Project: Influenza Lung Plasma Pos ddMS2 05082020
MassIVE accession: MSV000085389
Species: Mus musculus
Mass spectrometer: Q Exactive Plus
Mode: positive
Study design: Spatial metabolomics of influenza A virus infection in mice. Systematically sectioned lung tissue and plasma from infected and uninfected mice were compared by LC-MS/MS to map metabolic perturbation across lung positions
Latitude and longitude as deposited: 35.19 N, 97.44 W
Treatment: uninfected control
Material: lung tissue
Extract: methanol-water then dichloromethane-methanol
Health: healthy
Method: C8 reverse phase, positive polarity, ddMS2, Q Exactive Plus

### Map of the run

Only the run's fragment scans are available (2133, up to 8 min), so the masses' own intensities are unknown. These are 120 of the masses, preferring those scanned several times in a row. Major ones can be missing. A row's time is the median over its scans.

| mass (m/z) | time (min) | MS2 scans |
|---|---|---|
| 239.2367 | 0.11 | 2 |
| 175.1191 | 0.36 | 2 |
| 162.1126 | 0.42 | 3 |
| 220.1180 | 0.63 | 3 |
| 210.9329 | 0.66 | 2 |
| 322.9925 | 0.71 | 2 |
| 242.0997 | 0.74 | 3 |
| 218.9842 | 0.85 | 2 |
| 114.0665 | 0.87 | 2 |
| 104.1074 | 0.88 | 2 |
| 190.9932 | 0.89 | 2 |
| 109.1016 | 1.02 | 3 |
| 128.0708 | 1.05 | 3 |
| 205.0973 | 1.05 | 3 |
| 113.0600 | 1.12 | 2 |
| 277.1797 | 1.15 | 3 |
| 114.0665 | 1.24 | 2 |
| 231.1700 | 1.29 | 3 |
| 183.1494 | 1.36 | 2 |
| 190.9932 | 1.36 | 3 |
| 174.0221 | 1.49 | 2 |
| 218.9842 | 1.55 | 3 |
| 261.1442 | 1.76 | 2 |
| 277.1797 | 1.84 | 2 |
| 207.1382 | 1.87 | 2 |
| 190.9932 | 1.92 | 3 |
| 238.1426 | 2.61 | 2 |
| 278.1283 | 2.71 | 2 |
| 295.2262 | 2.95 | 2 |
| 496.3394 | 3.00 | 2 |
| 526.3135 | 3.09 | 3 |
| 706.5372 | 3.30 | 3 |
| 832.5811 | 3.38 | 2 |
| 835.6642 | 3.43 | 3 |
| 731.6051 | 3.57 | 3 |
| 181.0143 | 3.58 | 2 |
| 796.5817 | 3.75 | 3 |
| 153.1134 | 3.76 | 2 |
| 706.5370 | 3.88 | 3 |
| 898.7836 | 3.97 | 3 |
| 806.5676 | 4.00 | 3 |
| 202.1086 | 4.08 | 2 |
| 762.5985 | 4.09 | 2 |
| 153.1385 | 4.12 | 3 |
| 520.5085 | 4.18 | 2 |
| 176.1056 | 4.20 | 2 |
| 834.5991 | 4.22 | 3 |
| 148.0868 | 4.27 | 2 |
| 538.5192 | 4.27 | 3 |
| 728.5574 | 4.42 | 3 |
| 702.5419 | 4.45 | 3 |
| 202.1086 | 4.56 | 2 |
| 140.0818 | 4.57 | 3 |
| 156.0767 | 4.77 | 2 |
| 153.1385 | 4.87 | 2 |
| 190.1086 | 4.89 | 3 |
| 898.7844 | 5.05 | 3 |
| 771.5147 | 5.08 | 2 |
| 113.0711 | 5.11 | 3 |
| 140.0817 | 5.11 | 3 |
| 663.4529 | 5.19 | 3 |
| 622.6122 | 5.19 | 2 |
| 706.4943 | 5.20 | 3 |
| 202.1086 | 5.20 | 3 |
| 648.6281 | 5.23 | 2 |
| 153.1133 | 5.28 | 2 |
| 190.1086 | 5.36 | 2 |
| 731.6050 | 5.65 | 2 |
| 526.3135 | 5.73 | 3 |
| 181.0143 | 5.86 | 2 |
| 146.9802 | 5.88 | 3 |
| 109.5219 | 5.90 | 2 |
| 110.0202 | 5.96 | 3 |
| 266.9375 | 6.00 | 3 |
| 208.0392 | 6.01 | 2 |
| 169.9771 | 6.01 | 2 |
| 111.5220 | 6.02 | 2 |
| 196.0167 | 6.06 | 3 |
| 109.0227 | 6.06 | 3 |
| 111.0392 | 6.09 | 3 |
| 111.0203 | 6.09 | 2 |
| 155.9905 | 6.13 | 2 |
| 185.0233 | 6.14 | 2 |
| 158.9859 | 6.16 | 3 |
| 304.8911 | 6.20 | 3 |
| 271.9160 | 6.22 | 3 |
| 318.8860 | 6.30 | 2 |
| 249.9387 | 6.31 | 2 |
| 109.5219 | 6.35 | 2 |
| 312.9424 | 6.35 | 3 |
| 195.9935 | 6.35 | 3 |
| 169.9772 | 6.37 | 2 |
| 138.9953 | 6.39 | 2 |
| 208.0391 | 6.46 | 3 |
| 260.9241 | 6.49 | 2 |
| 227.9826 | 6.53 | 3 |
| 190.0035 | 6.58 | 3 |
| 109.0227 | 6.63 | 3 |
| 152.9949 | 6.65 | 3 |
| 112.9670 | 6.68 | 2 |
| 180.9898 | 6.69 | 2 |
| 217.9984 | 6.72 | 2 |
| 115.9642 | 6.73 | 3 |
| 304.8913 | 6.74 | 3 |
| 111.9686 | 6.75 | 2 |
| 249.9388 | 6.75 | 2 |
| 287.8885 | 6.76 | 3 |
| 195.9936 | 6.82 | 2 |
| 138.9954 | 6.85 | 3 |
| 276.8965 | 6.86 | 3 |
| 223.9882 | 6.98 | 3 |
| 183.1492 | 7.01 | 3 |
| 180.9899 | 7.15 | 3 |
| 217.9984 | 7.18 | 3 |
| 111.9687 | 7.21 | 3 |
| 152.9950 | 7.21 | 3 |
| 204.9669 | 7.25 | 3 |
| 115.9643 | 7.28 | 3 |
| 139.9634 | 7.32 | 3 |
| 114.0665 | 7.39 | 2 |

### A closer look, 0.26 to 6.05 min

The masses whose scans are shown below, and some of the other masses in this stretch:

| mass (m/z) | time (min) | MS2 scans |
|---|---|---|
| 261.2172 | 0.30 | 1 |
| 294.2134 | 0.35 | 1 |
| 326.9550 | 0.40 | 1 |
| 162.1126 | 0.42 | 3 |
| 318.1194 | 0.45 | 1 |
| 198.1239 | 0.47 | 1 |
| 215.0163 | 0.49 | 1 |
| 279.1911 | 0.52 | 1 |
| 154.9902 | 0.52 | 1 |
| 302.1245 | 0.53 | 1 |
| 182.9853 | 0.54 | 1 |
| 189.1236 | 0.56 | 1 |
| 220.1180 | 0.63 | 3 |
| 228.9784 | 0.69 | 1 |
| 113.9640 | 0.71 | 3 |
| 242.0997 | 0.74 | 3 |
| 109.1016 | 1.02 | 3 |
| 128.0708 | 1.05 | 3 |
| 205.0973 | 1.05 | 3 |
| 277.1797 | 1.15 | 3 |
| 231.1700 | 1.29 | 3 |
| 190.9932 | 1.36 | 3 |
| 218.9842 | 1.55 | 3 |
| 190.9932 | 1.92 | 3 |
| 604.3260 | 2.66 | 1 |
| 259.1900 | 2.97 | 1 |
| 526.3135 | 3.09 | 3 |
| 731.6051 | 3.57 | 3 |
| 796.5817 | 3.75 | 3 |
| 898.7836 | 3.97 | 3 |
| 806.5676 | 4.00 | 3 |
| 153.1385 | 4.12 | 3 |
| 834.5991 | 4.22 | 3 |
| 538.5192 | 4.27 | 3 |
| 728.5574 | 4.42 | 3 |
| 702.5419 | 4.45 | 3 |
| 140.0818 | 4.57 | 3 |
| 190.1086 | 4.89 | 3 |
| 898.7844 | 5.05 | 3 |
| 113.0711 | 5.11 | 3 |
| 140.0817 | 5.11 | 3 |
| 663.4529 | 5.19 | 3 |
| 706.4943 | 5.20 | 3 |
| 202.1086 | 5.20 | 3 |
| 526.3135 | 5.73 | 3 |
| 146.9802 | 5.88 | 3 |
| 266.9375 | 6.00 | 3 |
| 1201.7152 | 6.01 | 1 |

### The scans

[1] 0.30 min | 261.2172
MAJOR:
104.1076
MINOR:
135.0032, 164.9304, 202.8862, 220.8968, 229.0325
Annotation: Fragments with one fitting formula: 104.1076 C5H14NO+. Tentative formulas, best first: C13H29N2O3+, score 0.30.

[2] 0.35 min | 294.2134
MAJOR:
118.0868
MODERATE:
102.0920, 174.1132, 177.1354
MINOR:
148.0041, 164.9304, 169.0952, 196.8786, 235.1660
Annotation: Unknown.

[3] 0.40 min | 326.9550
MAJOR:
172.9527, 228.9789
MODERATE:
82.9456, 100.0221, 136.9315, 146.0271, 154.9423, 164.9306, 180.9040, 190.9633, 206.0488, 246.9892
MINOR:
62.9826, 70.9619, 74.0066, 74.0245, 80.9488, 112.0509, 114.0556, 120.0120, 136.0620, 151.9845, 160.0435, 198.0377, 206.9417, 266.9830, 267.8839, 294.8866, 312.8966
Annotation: Reads as inorganic or metal-containing ion.

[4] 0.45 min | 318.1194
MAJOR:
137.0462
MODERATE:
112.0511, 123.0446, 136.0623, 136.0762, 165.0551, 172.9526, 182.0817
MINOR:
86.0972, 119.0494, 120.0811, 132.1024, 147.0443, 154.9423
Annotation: Ion formula probably C13H20NO8+. May be an in-source fragment.

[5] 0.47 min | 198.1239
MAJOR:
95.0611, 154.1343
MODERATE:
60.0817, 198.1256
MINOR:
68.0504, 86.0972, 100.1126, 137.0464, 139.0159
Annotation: [M+H]+ of C9H15N3O2; best candidate, uncertain: Hercynine, C[N+](C)(C)C(Cc1cnc[nH]1)C(=O)[O-]. Likely class: Carboxylic acids and derivatives.
Possible structures for C9H15N3O2 [M+H]+ (probability):
- Hercynine, C[N+](C)(C)C(Cc1cnc[nH]1)C(=O)[O-]: 0.69
- not listed: 0.31
Annotated peaks:
- 60.0817: C3H10N+
- 68.0504: C4H6N+
- 86.0972: C5H12N+
- 95.0611: C5H7N2+
- 100.1126: C6H14N+ loss of C3H2N2O2
- 154.1343: C8H16N3+ loss of CO2
- 198.1256: C9H16N3O2+ (precursor)

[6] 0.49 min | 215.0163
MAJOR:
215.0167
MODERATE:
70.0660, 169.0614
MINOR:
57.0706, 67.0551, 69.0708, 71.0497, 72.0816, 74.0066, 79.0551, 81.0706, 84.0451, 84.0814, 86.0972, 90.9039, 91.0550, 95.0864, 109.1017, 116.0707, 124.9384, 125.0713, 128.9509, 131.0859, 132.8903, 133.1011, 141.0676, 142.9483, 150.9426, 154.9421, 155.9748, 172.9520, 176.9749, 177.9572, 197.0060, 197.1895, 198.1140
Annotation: Losses from the precursor: H2O to 197.0060.

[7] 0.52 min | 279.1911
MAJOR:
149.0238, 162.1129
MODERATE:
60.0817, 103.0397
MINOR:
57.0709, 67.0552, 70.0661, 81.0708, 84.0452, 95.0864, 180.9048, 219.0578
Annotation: Ion formula probably C12H27N2O5+. This ion alone may not settle the call.
Annotated peaks:
- 57.0709: C4H9+
- 60.0817: C3H10N+
- 67.0552: C5H7+
- 70.0661: C4H8N+
- 81.0708: C6H9+
- 84.0452: C4H6NO+
- 95.0864: C7H11+
- 103.0397: C4H7O3+
- 162.1129: C7H16NO3+

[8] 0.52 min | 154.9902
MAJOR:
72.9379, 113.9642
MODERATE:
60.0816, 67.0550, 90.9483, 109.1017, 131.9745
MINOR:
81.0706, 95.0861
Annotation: Reads as inorganic or metal-containing ion.

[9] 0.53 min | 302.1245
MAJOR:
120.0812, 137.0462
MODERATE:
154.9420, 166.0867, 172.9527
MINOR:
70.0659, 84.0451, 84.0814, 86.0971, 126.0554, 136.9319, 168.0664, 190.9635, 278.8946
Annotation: Fragments with one fitting formula: 168.0664 C8H10NO3+, 126.0554 C6H8NO2+, 120.0812 C8H10N+, 86.0971 C5H12N+, 84.0451 C4H6NO+, 70.0659 C4H8N+. Tentative formulas, best first: C14H24NO2S2+, score 0.11.

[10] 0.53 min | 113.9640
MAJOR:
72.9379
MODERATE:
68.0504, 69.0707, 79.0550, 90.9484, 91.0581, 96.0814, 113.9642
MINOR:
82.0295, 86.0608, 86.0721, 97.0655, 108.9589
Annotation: Likely iron adduct ion: FeC2H4NO+.

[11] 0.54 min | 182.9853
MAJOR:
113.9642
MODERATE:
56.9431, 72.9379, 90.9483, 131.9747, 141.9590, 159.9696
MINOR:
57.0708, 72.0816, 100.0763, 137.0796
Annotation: Reads as inorganic or metal-containing ion.

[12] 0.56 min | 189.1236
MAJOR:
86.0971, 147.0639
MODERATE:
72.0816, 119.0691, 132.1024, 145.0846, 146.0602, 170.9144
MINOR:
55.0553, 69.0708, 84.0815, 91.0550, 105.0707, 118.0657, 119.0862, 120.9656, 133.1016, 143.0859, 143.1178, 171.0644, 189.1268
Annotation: [M+H]+ of C8H16N2O3; a weak lead is Gly-Ile, CCC(C)C(NC(=O)CN)C(=O)O or something close to it. Likely class: Carboxylic acids and derivatives.
Annotated peaks:
- 55.0553: C4H7+
- 69.0708: C5H9+
- 72.0816: C4H10N+
- 84.0815: C5H10N+
- 86.0971: C5H12N+
- 91.0550: C7H7+
- 118.0657: C8H8N+
- 132.1024: C6H14NO2+ loss of C2H3NO
- 143.1178: C7H15N2O+ loss of CH2O2

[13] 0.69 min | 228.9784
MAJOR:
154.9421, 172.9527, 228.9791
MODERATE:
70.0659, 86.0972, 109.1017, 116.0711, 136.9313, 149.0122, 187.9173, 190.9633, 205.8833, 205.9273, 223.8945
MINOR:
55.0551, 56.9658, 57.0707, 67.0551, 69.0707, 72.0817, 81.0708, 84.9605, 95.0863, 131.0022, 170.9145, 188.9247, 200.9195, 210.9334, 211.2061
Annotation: Reads as inorganic or metal-containing ion.

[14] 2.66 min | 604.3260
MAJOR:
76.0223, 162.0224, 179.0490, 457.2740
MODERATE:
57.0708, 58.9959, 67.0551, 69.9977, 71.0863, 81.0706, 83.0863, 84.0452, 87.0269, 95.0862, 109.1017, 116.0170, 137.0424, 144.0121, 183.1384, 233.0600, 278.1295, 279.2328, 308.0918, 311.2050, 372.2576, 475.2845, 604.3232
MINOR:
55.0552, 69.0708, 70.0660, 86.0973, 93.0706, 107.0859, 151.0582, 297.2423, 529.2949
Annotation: C28H50N3O9S+; most likely C28H49N3O9S as [M+H]+. No structure assigned. Likely class: Carboxylic acids and derivatives.
Annotated peaks:
- 55.0552: C4H7+
- 57.0708: C4H9+
- 58.9959: C2H3S+
- 67.0551: C5H7+
- 69.0708: C5H9+
- 70.0660: C4H8N+
- 71.0863: C5H11+
- 76.0223: C2H6NS+
- 81.0706: C6H9+
- 83.0863: C6H11+
- 84.0452: C4H6NO+
- 86.0973: C5H12N+
- 87.0269: C4H7S+
- 93.0706: C7H9+
- 95.0862: C7H11+
- 107.0859: C8H11+
- 109.1017: C8H13+
- 116.0170: C4H6NOS+
- 137.0424: C8H9S+
- 144.0121: C5H6NO2S+
- 151.0582: C9H11S+
- 162.0224: C5H8NO3S+
- 179.0490: C5H11N2O3S+
- 183.1384: C11H19O2+
- 278.1295: C17H16N3O+
- 279.2328: C18H31O2+
- 308.0918: C10H18N3O6S+
- 311.2050: C18H31O2S+
- 372.2576: C20H38NO3S+
- 475.2845: C23H43N2O6S+
- 529.2949: C26H45N2O7S+ loss of C2H5NO2
- 604.3232: C28H50N3O9S+ (precursor)

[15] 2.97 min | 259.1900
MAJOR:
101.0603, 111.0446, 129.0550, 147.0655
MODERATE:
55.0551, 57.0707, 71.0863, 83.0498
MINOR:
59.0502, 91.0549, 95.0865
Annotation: Likely Mono(2-ethylhexyl) adipate, CCCCC(CC)COC(=O)CCCCC(=O)O or a close isomer (C14H26O4, [M+H]+). Likely class: Fatty Acyls.
Possible structures for C14H26O4 [M+H]+ (probability):
- Mono(2-ethylhexyl) adipate, CCCCC(CC)COC(=O)CCCCC(=O)O: 0.40
- Diisobutyl adipate, CC(C)COC(=O)CCCCC(=O)OCC(C)C: 0.04
- not listed: 0.56
Annotated peaks:
- 55.0551: C4H7+
- 57.0707: C4H9+
- 59.0502: C3H7O+
- 71.0863: C5H11+
- 83.0498: C5H7O+
- 91.0549: C7H7+
- 95.0865: C7H11+
- 101.0603: C5H9O2+
- 111.0446: C6H7O2+
- 129.0550: C6H9O3+
- 147.0655: C6H11O4+

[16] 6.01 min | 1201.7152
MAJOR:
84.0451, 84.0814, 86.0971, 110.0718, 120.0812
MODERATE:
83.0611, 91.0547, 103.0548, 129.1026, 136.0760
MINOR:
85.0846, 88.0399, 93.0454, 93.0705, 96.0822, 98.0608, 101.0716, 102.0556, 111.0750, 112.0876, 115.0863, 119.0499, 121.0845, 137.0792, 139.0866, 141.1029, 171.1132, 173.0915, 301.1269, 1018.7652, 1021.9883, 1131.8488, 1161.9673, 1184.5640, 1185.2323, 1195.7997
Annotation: Fragments with one fitting formula: 120.0812 C8H10N+, 110.0718 C5H8N3+, 103.0548 C8H7+, 102.0556 C4H8NO2+, 101.0716 C4H9N2O+, 93.0705 C7H9+, 93.0454 C5H5N2+, 91.0547 C7H7+, 86.0971 C5H12N+, 84.0814 C5H10N+, 84.0451 C4H6NO+, 83.0611 C4H7N2+.

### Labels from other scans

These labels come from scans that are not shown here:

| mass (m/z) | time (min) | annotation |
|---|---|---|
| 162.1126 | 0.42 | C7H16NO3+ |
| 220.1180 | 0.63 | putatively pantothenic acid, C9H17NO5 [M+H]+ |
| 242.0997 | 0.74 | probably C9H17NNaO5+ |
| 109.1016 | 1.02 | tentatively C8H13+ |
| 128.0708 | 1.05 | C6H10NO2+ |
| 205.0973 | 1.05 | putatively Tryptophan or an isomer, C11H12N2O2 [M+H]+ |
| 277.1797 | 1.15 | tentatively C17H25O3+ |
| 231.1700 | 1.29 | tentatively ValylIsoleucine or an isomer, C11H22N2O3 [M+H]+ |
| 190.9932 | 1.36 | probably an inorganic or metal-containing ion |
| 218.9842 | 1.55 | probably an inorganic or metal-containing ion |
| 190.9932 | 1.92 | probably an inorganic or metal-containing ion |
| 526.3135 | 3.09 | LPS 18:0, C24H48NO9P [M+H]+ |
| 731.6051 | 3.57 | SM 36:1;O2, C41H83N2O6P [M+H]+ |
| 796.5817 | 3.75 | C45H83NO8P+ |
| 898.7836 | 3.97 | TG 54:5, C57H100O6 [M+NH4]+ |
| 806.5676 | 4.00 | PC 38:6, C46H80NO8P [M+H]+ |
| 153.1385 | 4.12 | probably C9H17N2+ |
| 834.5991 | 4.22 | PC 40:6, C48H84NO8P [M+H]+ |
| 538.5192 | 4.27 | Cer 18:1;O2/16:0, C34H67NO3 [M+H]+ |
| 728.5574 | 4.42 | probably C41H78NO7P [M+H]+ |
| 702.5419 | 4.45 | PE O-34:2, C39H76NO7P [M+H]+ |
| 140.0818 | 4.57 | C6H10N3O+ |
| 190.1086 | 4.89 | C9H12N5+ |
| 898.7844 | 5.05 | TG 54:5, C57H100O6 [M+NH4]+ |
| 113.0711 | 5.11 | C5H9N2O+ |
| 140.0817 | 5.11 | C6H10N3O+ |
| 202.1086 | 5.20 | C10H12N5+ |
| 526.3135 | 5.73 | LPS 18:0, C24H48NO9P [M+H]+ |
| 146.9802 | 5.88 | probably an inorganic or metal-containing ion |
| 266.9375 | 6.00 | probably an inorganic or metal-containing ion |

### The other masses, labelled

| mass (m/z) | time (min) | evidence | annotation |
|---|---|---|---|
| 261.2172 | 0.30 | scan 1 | no label |
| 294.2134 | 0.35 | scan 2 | no label |
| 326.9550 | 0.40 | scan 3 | probably an inorganic or metal-containing ion |
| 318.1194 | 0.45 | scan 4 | tentatively C13H20NO8+ |
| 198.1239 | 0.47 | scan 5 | tentatively Hercynine, C9H15N3O2 [M+H]+ |
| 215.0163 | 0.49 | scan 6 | no label |
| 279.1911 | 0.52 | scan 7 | tentatively C12H27N2O5+ |
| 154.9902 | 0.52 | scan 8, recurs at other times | probably an inorganic or metal-containing ion (perhaps background, or a peak's tail) |
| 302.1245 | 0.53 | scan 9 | no label |
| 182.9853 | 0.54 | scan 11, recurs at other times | probably an inorganic or metal-containing ion (perhaps background, or a peak's tail) |
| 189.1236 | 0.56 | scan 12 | tentatively Gly-Ile or an isomer, C8H16N2O3 [M+H]+ |
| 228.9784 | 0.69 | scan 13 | probably an inorganic or metal-containing ion |
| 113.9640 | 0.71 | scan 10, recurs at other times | probably an iron adduct ion (perhaps background, or a peak's tail) |
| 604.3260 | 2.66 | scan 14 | probably C28H49N3O9S [M+H]+ |
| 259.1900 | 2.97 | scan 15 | likely Mono(2-ethylhexyl) adipate or an isomer, C14H26O4 [M+H]+, usually a lab contaminant |
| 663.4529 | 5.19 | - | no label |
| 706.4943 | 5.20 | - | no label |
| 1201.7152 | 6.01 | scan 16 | no label |